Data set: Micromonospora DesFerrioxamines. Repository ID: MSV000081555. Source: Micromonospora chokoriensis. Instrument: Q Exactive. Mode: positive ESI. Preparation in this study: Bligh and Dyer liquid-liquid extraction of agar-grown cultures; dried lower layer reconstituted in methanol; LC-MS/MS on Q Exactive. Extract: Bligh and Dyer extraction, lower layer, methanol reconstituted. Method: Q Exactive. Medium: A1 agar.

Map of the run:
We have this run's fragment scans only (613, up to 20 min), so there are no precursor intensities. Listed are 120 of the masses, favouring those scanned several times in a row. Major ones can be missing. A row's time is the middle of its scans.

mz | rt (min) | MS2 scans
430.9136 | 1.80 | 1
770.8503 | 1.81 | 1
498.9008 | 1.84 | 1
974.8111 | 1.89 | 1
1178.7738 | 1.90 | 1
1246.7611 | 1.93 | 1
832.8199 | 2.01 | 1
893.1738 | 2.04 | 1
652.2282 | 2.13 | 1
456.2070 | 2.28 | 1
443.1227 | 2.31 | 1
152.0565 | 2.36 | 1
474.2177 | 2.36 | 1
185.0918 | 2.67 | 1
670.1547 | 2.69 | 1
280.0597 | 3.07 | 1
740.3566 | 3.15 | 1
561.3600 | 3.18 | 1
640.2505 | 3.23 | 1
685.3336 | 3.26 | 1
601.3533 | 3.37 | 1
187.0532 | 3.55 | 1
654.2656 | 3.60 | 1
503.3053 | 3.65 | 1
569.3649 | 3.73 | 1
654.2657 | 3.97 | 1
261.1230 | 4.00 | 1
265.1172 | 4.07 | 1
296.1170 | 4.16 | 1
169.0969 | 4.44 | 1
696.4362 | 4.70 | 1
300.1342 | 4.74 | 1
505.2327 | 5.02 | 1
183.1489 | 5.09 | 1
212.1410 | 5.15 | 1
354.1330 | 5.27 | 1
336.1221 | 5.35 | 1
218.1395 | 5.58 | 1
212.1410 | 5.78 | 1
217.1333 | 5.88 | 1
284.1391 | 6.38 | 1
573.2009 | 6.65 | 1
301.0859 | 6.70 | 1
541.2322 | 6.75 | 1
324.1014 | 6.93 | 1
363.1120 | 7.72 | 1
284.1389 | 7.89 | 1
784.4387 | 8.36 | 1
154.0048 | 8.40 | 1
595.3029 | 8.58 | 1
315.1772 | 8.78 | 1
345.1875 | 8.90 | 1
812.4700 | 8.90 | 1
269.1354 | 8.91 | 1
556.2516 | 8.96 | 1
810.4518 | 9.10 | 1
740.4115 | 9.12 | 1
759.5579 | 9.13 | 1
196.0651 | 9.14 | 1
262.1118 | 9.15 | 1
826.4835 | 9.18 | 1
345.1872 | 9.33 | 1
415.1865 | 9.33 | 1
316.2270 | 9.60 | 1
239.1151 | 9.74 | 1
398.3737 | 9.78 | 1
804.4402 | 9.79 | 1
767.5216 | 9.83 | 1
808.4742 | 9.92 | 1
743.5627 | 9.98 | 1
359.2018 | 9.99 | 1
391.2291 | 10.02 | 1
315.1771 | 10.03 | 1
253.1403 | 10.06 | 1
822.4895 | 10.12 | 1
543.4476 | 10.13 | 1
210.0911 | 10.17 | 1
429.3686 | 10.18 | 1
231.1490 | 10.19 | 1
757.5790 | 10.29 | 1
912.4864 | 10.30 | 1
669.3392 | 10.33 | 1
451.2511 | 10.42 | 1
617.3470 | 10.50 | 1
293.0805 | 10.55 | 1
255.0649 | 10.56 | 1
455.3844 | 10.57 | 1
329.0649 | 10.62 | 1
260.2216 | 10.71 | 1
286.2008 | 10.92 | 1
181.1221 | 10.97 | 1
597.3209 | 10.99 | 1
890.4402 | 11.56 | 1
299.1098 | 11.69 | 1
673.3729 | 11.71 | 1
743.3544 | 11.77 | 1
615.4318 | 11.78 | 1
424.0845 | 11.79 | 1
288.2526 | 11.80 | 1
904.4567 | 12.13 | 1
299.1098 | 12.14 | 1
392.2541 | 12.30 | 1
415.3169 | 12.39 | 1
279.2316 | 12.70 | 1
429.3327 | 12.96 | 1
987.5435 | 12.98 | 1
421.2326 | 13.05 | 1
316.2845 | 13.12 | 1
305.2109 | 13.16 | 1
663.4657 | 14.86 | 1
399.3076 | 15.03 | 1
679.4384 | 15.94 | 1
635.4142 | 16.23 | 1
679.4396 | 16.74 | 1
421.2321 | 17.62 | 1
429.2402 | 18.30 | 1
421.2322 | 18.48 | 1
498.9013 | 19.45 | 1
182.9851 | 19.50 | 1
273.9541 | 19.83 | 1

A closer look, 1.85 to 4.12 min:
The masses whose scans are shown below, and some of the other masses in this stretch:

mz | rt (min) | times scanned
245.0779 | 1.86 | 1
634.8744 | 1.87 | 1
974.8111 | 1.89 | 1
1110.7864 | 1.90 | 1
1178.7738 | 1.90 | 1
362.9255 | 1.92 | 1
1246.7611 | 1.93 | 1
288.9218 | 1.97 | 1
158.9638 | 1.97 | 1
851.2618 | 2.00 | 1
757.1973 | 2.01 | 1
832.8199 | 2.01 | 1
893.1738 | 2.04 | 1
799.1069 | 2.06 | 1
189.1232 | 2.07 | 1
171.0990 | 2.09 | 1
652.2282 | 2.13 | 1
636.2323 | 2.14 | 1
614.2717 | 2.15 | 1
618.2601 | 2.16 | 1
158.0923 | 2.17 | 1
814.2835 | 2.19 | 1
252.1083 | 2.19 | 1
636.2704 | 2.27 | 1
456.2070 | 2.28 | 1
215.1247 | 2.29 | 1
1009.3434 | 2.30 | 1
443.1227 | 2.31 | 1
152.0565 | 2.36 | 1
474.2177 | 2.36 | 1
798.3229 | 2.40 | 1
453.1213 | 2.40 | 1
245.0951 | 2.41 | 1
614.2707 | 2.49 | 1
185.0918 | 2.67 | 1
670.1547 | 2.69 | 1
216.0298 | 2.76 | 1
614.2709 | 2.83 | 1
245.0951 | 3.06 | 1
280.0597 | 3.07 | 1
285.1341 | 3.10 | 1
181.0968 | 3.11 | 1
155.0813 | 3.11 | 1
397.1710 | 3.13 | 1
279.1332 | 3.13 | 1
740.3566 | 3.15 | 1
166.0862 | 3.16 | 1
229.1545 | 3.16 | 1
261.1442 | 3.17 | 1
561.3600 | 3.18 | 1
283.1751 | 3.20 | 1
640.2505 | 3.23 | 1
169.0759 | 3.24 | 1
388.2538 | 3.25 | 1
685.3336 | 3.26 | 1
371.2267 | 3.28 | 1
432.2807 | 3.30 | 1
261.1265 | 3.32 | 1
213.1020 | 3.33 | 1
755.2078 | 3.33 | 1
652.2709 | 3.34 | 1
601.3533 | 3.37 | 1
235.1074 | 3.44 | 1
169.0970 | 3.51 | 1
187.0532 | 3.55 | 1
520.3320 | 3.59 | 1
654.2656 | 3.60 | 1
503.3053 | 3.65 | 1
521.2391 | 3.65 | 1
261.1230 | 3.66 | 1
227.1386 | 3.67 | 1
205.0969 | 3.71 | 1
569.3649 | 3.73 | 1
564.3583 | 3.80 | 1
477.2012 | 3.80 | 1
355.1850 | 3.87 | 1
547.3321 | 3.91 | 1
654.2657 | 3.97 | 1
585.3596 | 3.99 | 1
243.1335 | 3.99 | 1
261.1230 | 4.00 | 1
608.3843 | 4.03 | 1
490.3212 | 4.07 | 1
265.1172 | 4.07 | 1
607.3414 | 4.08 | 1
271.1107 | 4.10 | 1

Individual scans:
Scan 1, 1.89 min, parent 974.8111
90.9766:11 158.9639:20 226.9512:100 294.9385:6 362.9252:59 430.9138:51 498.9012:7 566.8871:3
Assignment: Reads as salt cluster ion.

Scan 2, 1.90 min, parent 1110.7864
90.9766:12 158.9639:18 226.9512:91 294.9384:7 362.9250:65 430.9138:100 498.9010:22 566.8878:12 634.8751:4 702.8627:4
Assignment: Reads as salt cluster ion.

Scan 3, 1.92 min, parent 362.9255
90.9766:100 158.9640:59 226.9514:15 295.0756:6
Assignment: Reads as salt cluster ion.

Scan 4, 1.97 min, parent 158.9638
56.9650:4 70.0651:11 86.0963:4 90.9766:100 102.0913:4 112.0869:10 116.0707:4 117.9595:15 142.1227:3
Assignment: Reads as salt cluster ion.

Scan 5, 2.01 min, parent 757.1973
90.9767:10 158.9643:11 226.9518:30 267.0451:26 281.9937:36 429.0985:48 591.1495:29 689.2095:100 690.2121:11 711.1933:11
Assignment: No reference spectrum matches. Tentative formulas, best first: C27H42N4O17PS+ 0.11. Losses from the precursor: CH2O2 to 711.1933.

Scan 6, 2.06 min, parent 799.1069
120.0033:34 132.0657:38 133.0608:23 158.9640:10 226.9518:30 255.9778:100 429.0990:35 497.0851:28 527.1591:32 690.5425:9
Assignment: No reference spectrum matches. Formula: undetermined. By mass alone: 132.0657 C5H10NO3+.

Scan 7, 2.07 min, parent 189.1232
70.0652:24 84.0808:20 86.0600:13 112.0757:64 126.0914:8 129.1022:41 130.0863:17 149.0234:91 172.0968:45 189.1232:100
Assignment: Likely formula C8H16N2O3 ([M+H]+, ion C8H17N2O3+).
Fragment ions: 70.0652: C4H8N+; 84.0808: C5H10N+; 86.0600: C4H8NO+; 112.0757: C6H10NO+; 126.0914: C7H12NO+; 129.1022: C6H13N2O+; 130.0863: C6H12NO2+; 172.0968: C8H14NO3+; 189.1232: precursor
Possible structures for C8H16N2O3 [M+H]+ (probability): CC(=O)NCCCC(N)CC(=O)O 30%; N-alpha-acetyllysine, CC(=O)NC(CCCCN)C(=O)O 11%; not listed 59%

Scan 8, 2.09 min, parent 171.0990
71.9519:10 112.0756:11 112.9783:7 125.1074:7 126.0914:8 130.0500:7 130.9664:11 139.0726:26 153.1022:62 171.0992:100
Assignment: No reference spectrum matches. Formula: undetermined. Losses from the precursor: CH4O to 139.0726. By mass alone: 126.0914 C7H12NO+, 125.1074 C7H13N2+, 112.0756 C6H10NO+.

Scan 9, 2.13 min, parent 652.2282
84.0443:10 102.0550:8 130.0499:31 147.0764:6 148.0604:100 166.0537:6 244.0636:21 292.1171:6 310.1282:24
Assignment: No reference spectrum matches. Formula: undetermined. By mass alone: 148.0604 C5H10NO4+, 147.0764 C5H11N2O3+, 130.0499 C5H8NO3+, 102.0550 C4H8NO2+, 84.0443 C4H6NO+.

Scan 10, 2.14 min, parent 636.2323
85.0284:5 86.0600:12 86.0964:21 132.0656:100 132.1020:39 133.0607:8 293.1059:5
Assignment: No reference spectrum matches. Formula: undetermined. By mass alone: 132.1020 C6H14NO2+, 132.0656 C5H10NO3+, 86.0964 C5H12N+, 86.0600 C4H8NO+. Often a marker: 86.0964 (leucine or isoleucine immonium); isomers are possible.

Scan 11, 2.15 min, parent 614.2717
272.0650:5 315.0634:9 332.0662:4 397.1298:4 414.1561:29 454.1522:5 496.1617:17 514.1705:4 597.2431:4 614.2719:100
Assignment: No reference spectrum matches. Formula: undetermined.

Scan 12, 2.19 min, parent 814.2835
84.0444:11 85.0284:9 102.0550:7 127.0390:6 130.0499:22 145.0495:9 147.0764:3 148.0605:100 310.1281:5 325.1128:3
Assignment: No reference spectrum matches. Formula: undetermined. By mass alone: 148.0605 C5H10NO4+, 145.0495 C6H9O4+, 130.0499 C5H8NO3+, 127.0390 C6H7O3+, 102.0550 C4H8NO2+, 85.0284 C4H5O2+, 84.0444 C4H6NO+.

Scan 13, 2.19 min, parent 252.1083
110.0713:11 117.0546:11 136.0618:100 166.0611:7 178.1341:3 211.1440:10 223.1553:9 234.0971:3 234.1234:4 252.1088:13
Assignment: Tentatively Deoxyadenosine, Nc1ncnc2c1ncn2C1CC(O)C(CO)O1 (C10H13N5O3, [M+H]+).
Fragment ions: 110.0713: C5H8N3+; 117.0546: C5H9O3+; 136.0618: C5H6N5+; 166.0611: C7H8N3O2+; 252.1088: precursor
Possible structures for C10H13N5O3 [M+H]+ (probability): Deoxyadenosine, Nc1ncnc2c1ncn2C1CC(O)C(CO)O1 53%; 5'-deoxyadenosine, CC1OC(n2cnc3c(N)ncnc32)C(O)C1O 5%; not listed 42%

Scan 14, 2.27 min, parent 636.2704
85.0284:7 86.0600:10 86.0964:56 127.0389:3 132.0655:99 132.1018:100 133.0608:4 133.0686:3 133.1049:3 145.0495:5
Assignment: Best ion formula, uncertain: C24H46NO18+. This ion alone may not settle the call.
Fragment ions: 85.0284: C4H5O2+; 86.0600: C4H8NO+; 86.0964: C5H12N+; 132.0655: C5H10NO3+; 132.1018: C6H14NO2+; 145.0495: C6H9O4+

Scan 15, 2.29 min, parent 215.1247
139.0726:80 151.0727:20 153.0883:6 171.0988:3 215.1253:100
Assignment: Tentatively 2-N,4-N-bis(methoxymethyl)-1,3,5-triazine-2,4,6-triamine, COCNc1nc(N)nc(NCOC)n1 or a related isomer (C7H14N6O2, [M+H]+).

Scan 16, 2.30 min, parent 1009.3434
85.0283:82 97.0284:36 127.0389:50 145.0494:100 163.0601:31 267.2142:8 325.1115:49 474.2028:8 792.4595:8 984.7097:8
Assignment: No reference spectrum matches. Formula: undetermined. By mass alone: 163.0601 C6H11O5+, 145.0494 C6H9O4+, 127.0389 C6H7O3+, 97.0284 C5H5O2+, 85.0283 C4H5O2+. Often a marker: 163.0601 (hexose oxonium); isomers are possible.

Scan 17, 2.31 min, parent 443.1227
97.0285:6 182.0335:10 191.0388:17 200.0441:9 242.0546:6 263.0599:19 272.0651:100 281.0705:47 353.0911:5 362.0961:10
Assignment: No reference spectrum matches. Formula: undetermined. Losses from the precursor: C6H10O5 to 281.0705, C6H12O6 to 263.0599. By mass alone: 97.0285 C5H5O2+.

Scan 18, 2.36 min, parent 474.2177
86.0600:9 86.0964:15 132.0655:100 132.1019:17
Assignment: Best ion formula, uncertain: C18H36NO13+. This ion alone may not settle the call.
Fragment ions: 86.0600: C4H8NO+; 86.0964: C5H12N+; 132.0655: C5H10NO3+; 132.1019: C6H14NO2+

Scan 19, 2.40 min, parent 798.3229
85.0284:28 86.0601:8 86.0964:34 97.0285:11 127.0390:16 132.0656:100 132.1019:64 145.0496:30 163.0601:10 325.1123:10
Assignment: Best ion formula, uncertain: C30H56NO23+.
Fragment ions: 85.0284: C4H5O2+; 86.0601: C4H8NO+; 86.0964: C5H12N+; 97.0285: C5H5O2+; 127.0390: C6H7O3+; 132.0656: C5H10NO3+; 132.1019: C6H14NO2+; 145.0496: C6H9O4+; 163.0601: C6H11O5+; 325.1123: C12H21O10+

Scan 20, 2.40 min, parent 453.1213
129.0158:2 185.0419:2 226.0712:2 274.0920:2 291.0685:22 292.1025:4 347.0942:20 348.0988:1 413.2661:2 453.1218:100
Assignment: Likely formula C15H26O14 ([M+Na]+, ion C15H26NaO14+).
Fragment ions: 129.0158: C3H6NaO4+; 185.0419: C6H10NaO5+; 291.0685: C9H16NaO9+; 347.0942: C12H20NaO10+; 453.1218: precursor
Possible structures for C15H26O14 [M+Na]+ (probability): A-Mannopyranosyl-(1->2)-a-glucopyran, O=C(O)C(CO)OC1OC(CO)C(O)C(O)C1OC1OC(CO)C(O)C(O)C1O 7%; 2-O-[alpha-glucosyl-(1->6)-glucosyl]-glyceric acid, O=C(O)C(CO)OC1OC(COC2OC(CO)C(O)C(O)C2O)C(O)C(O)C1O 5%; not listed 88%

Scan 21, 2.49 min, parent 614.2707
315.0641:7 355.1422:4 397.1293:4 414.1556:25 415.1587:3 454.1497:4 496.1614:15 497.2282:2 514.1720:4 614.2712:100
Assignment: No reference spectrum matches. Tentative formulas, best first: C31H40N3O10+ 0.26.

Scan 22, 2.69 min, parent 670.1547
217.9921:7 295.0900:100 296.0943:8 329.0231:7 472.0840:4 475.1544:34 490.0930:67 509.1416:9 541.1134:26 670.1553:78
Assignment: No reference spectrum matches. Formula: undetermined. Losses from the precursor: C5H7NO3 to 541.1134, C6H12O6 to 490.0930.

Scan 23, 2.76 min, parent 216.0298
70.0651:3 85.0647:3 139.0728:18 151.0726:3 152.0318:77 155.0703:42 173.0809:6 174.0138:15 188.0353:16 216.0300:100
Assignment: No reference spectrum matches. Formula: undetermined. Losses from the precursor: CO to 188.0353.

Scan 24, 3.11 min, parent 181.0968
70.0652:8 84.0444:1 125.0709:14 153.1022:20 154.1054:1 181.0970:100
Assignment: Composition C9H13N2O2+; not identified further.
Fragment ions: 70.0652: C4H8N+; 125.0709: C6H9N2O+; 153.1022: C8H13N2O+; 181.0970: precursor

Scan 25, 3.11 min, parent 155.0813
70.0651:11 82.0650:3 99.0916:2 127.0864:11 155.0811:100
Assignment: Cyclo-prolylglycine, O=C1NCC(=O)N2CCCC12 or a close isomer (C7H10N2O2, [M+H]+). Likely class: Carboxylic acids and derivatives.
Fragment ions: 70.0651: C4H8N+; 82.0650: C5H8N+; 99.0916: C5H11N2+; 127.0864: C6H11N2O+; 155.0811: precursor

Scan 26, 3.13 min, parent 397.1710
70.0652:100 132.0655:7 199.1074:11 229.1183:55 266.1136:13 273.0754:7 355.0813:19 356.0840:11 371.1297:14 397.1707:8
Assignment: Likely formula C17H24N4O7 ([M+H]+, ion C17H25N4O7+).
Fragment ions: 70.0652: C4H8N+; 132.0655: C5H10NO3+; 199.1074: C9H15N2O3+; 229.1183: C10H17N2O4+; 266.1136: C12H16N3O4+; 273.0754: C15H13O5+; 397.1707: precursor
Possible structures for C17H24N4O7 [M+H]+ (probability): O=C1CCC(C(=O)NCC(=O)N2CCCC2C(=O)N2CC(O)CC2C(=O)O)N1 (in silico) 17%; not listed 83%

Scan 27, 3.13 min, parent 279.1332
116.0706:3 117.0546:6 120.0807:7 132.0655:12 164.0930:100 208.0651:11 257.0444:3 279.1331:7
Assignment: Best ion formula, uncertain: C14H19N2O4+. This spectrum alone may not be enough to confirm it.

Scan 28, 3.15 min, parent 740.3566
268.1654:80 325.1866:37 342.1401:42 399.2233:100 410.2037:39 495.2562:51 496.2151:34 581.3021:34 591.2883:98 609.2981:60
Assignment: Best formula C40H46FN7O6 as [M+H]+; not identified further.
Fragment ions: 268.1654: C13H22N3O3+; 325.1866: C15H25N4O4+; 495.2562: C31H32FN4O+; 496.2151: C29H27FN5O2+

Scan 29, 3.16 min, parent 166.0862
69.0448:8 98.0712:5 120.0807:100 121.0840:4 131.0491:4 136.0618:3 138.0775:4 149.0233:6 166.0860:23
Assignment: Composition C9H12NO2+; not identified further.
Fragment ions: 120.0807: C8H10N+; 131.0491: C9H7O+; 166.0860: precursor

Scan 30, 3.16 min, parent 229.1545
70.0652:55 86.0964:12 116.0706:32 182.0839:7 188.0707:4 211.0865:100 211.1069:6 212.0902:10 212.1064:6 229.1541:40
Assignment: Likely formula C11H20N2O3 ([M+H]+, ion C11H21N2O3+).

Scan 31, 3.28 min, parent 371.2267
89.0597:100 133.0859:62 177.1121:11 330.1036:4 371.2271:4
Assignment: Octaethylene glycol, OCCOCCOCCOCCOCCOCCOCCOCCO; C16H34O9, [M+H]+. No standard was run. Likely class: Organooxygen compounds.
Fragment ions: 89.0597: C4H9O2+ (*CCOCCO); 133.0859: C6H13O3+ (*CCOCCOCCO); 177.1121: C8H17O4+ (*CCOCCOCCOCCO); 371.2271: precursor
Possible structures for C16H34O9 [M+H]+ (probability): Octaethylene glycol, OCCOCCOCCOCCOCCOCCOCCOCCO 90%; not listed 10%

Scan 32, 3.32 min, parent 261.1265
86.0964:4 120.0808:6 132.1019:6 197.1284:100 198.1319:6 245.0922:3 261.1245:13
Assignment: Likely formula C11H20N2O3S ([M+H]+, ion C11H21N2O3S+). Likely class: Carboxylic acids and derivatives.
Fragment ions: 86.0964: C5H12N+; 120.0808: C8H10N+; 132.1019: C6H14NO2+; 197.1284: C10H17N2O2+; 261.1245: precursor

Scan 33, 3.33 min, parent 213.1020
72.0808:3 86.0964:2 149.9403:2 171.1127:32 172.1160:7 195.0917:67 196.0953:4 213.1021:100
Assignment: Likely formula C13H12N2O ([M+H]+, ion C13H13N2O+).
Fragment ions: 195.0917: C13H11N2+; 213.1021: precursor
Possible structures for C13H12N2O [M+H]+ (probability): Cordysinin C, CC(O)c1nccc2c1[nH]c1ccccc12 7%; 2-(9H-beta-Carbolin-1-yl)ethanol, OCCc1nccc2c1[nH]c1ccccc12 4%; not listed 89%

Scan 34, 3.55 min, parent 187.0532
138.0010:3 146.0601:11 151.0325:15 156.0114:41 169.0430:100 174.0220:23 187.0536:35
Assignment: Likely formula C7H10N2O2S ([M+H]+, ion C7H11N2O2S+). Likely class: Azoles.
Fragment ions: 151.0325: C7H7N2S+; 156.0114: C6H6NO2S+; 169.0430: C7H9N2OS+; 187.0536: precursor
Possible structures for C7H10N2O2S [M+H]+ (probability): 2-(1-hydroxyethyl)-N-methyl-1,3-thiazole-4-carboxamide, CNC(=O)c1csc(C(C)O)n1 47%; not listed 53%

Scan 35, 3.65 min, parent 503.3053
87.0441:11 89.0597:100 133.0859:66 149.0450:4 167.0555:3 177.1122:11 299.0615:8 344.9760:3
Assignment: Level 2: undecaethylene glycol | C22H46O12 | [M+H]+ | OCCOCCOCCOCCOCCOCCOCCOCCOCCOCCOCCO. Belongs to Organooxygen compounds.
Fragment ions: 87.0441: C4H7O2+; 89.0597: C4H9O2+ (*CCOCCO); 133.0859: C6H13O3+ (*CCOCCOCCO); 177.1122: C8H17O4+ (*CCOCCOCCOCCO)

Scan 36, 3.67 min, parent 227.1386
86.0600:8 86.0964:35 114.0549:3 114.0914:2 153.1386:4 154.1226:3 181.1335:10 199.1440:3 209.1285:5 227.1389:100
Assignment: Likely formula C11H18N2O3 ([M+H]+, ion C11H19N2O3+). Likely class: Carboxylic acids and derivatives.
Fragment ions: 86.0600: C4H8NO+; 86.0964: C5H12N+; 114.0549: C5H8NO2+; 114.0914: C6H12NO+; 153.1386: C9H17N2+; 154.1226: C9H16NO+; 181.1335: C10H17N2O+; 199.1440: C10H19N2O2+; 209.1285: C11H17N2O2+; 227.1389: precursor
Possible structures for C11H18N2O3 [M+H]+ (probability): CC(C)CC1NC(=O)C2C(O)CCN2C1=O 27%; cyclo(L-Leu-L-4-Hyp), CC(C)CC1NC(=O)C2CC(O)CN2C1=O 12%; cyclo(2-Hydroxy-Pro-Leu), CC(C)CC1NC(=O)C2(O)CCCN2C1=O 9%; CCC(C)C1NC(=O)C2C(O)CCN2C1=O 6%; CC(C)CC1N=C(O)C2CCC(O)N2C1=O 6%; not listed 40%

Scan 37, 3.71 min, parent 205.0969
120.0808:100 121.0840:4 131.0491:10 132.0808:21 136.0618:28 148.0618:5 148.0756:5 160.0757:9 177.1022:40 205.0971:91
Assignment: Likely formula C11H12N2O2 ([M+H]+, ion C11H13N2O2+). Likely class: Carboxylic acids and derivatives.
Fragment ions: 120.0808: C8H10N+; 131.0491: C9H7O+; 132.0808: C9H10N+; 148.0756: C9H10NO+; 160.0757: C10H10NO+; 177.1022: C10H13N2O+; 205.0971: precursor

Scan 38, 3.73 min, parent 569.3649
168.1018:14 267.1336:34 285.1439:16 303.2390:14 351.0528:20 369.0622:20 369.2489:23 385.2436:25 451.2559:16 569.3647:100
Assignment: Likely formula C27H48N6O7 ([M+H]+, ion C27H49N6O7+).
Fragment ions: 168.1018: C9H14NO2+; 267.1336: C13H19N2O4+; 285.1439: C13H21N2O5+; 303.2390: C14H31N4O3+; 369.2489: C18H33N4O4+; 385.2436: C18H33N4O5+; 451.2559: C22H35N4O6+; 569.3647: precursor

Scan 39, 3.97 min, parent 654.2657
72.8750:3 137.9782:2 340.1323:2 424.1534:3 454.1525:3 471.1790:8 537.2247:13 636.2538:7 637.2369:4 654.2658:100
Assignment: Ion C33H39F2N5O5P+; neutral C33H38F2N5O5P, RDBE 17; structure open.
Fragment ions: 537.2247: C28H34N4O5P+; 636.2538: C33H37F2N5O4P+; 637.2369: C33H36F2N4O5P+; 654.2658: precursor

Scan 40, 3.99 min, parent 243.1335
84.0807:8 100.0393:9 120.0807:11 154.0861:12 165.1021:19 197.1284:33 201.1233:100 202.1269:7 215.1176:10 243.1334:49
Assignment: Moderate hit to UNII-73HDP58ZFK, CC(=O)N(O)CCCCCN1C(=O)CCC1=O; C11H18N2O4 as [M+H]+. The formula is firmer than the structure. The isomer CC(=O)N(O)CCCCCn1c(O)ccc1O fits about as well. Class: Carboxylic acids and derivatives.
Fragment ions: 84.0807: C5H10N+; 100.0393: C4H6NO2+; 154.0861: C8H12NO2+; 165.1021: C9H13N2O+; 201.1233: C9H17N2O3+; 243.1334: precursor

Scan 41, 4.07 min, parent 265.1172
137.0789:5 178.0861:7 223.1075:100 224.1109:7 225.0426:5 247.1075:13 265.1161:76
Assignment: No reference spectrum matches. Tentative formulas, best first: C13H17N2O4+ 0.72. Top candidate: [M+H]+ of C13H16N2O4. Under C13H17N2O4+: peaks explained: 247.1075 C13H15N2O3+, 223.1075 C11H15N2O3+, 178.0861 C10H12NO2+. Losses from the precursor: H2O to 247.1075, C2H2O to 223.1075.

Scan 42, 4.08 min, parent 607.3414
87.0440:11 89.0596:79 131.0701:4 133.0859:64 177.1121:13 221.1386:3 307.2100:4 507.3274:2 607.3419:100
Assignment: Putatively dehydroxynocardamine (C27H48N6O8, [M+Na]+): O=C1CCC(=O)NCCCCCN(O)C(=O)CCC(=O)NCCCCCN(O)C(=O)CCC(=O)NCCCCCN1.
Fragment ions: 87.0440: C4H7O2+; 131.0701: C6H11O3+; 307.2100: C14H28N4NaO2+; 607.3419: precursor

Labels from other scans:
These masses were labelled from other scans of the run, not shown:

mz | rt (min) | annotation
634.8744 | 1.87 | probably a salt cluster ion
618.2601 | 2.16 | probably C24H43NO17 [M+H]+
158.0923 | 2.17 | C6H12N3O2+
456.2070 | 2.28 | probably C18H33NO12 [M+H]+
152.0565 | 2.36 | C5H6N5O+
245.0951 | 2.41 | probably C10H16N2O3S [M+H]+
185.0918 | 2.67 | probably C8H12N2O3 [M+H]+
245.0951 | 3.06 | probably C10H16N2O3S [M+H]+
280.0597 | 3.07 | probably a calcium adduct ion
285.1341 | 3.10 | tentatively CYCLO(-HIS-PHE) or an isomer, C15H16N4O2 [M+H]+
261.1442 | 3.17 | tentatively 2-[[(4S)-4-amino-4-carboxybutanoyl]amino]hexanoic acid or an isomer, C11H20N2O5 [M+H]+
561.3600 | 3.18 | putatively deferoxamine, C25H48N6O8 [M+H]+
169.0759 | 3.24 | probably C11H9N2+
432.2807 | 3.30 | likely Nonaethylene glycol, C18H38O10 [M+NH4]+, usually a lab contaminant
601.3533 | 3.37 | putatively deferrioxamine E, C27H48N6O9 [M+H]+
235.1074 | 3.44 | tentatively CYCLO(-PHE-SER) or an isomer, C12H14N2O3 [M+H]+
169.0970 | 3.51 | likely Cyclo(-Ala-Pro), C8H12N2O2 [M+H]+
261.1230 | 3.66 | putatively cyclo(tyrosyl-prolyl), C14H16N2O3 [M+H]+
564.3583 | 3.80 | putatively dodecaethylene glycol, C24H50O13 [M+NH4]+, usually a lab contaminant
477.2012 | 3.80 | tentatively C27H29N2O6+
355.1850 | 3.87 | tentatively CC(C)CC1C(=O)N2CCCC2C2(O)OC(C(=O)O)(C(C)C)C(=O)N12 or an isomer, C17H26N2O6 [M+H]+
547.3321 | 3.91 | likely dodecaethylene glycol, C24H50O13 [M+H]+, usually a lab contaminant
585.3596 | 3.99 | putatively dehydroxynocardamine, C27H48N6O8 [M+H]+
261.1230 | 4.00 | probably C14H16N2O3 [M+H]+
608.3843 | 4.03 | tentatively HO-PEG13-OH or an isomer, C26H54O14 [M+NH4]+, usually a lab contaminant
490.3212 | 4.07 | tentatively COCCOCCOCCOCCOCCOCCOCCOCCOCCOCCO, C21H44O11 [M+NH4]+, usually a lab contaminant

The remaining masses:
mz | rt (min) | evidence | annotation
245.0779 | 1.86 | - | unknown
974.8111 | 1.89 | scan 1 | probably a salt cluster ion
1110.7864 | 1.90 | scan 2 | probably a salt cluster ion
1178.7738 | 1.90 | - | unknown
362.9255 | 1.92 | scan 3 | probably a salt cluster ion
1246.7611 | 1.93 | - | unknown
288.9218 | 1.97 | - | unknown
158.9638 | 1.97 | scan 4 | probably a salt cluster ion
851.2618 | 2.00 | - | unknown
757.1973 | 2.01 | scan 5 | unknown
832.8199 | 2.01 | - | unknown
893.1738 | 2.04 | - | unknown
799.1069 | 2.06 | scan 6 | unknown
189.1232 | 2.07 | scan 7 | probably C8H16N2O3 [M+H]+
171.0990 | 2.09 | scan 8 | unknown
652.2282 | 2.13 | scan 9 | unknown
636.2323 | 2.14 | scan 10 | unknown
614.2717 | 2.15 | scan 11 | unknown
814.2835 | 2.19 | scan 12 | unknown
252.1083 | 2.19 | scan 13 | tentatively Deoxyadenosine, C10H13N5O3 [M+H]+
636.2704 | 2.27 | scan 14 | tentatively C24H46NO18+
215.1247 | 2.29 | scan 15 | tentatively 2-N,4-N-bis(methoxymethyl)-1,3,5-triazine-2,4,6-triamine or an isomer, C7H14N6O2 [M+H]+, usually a lab contaminant
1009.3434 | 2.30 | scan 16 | unknown
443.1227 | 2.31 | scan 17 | unknown
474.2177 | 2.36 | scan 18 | tentatively C18H36NO13+
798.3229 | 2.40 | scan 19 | tentatively C30H56NO23+
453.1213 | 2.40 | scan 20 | probably C15H26O14 [M+Na]+
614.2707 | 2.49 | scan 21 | unknown
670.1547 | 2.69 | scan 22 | unknown
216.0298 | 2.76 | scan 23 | unknown
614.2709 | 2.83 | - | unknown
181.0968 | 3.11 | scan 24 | C9H13N2O2+
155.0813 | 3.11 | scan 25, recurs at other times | Cyclo-prolylglycine or an isomer, C7H10N2O2 [M+H]+ (perhaps background, or a peak's tail)
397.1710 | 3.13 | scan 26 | probably C17H24N4O7 [M+H]+
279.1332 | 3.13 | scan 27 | tentatively C14H19N2O4+
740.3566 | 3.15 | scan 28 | probably C40H46FN7O6 [M+H]+
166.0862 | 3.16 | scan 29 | C9H12NO2+
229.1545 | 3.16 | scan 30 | probably C11H20N2O3 [M+H]+
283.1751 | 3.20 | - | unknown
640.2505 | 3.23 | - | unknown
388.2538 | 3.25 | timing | probably [M+NH4]+ of the molecule that gives 371.2267 (Octaethylene glycol), usually a lab contaminant
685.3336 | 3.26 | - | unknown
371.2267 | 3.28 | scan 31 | Octaethylene glycol, C16H34O9 [M+H]+, usually a lab contaminant
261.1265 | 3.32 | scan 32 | probably C11H20N2O3S [M+H]+
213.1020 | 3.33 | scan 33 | probably C13H12N2O [M+H]+
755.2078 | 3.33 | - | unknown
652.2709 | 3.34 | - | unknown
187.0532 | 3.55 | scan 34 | probably C7H10N2O2S [M+H]+
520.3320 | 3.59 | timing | probably [M+NH4]+ of the molecule that gives 503.3053 (putatively undecaethylene glycol), usually a lab contaminant
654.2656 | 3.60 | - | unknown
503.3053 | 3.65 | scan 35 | putatively undecaethylene glycol, C22H46O12 [M+H]+, usually a lab contaminant
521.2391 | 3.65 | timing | probably [2M+H]+ of the molecule that gives 261.1230 (putatively cyclo(tyrosyl-prolyl))
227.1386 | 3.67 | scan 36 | probably C11H18N2O3 [M+H]+
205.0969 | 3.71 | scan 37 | probably C11H12N2O2 [M+H]+
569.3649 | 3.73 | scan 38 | probably C27H48N6O7 [M+H]+
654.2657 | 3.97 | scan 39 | C33H39F2N5O5P+
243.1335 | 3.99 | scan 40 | tentatively UNII-73HDP58ZFK or an isomer, C11H18N2O4 [M+H]+
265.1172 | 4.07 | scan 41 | unknown
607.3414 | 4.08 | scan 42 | putatively dehydroxynocardamine, C27H48N6O8 [M+Na]+
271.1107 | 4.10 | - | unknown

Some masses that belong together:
- At 3.28 min, 2 masses probably come from one molecule, Octaethylene glycol (C16H34O9), usually a lab contaminant: 371.2267 [M+H]+ and 388.2538 [M+NH4]+.
- At 3.65 min, 2 masses probably come from one molecule, putatively undecaethylene glycol (C22H46O12), usually a lab contaminant: 503.3053 [M+H]+ and 520.3320 [M+NH4]+.
- At 3.66 min, 2 masses probably come from one molecule, putatively cyclo(tyrosyl-prolyl) (C14H16N2O3): 261.1230 [M+H]+ and 521.2391 [2M+H]+.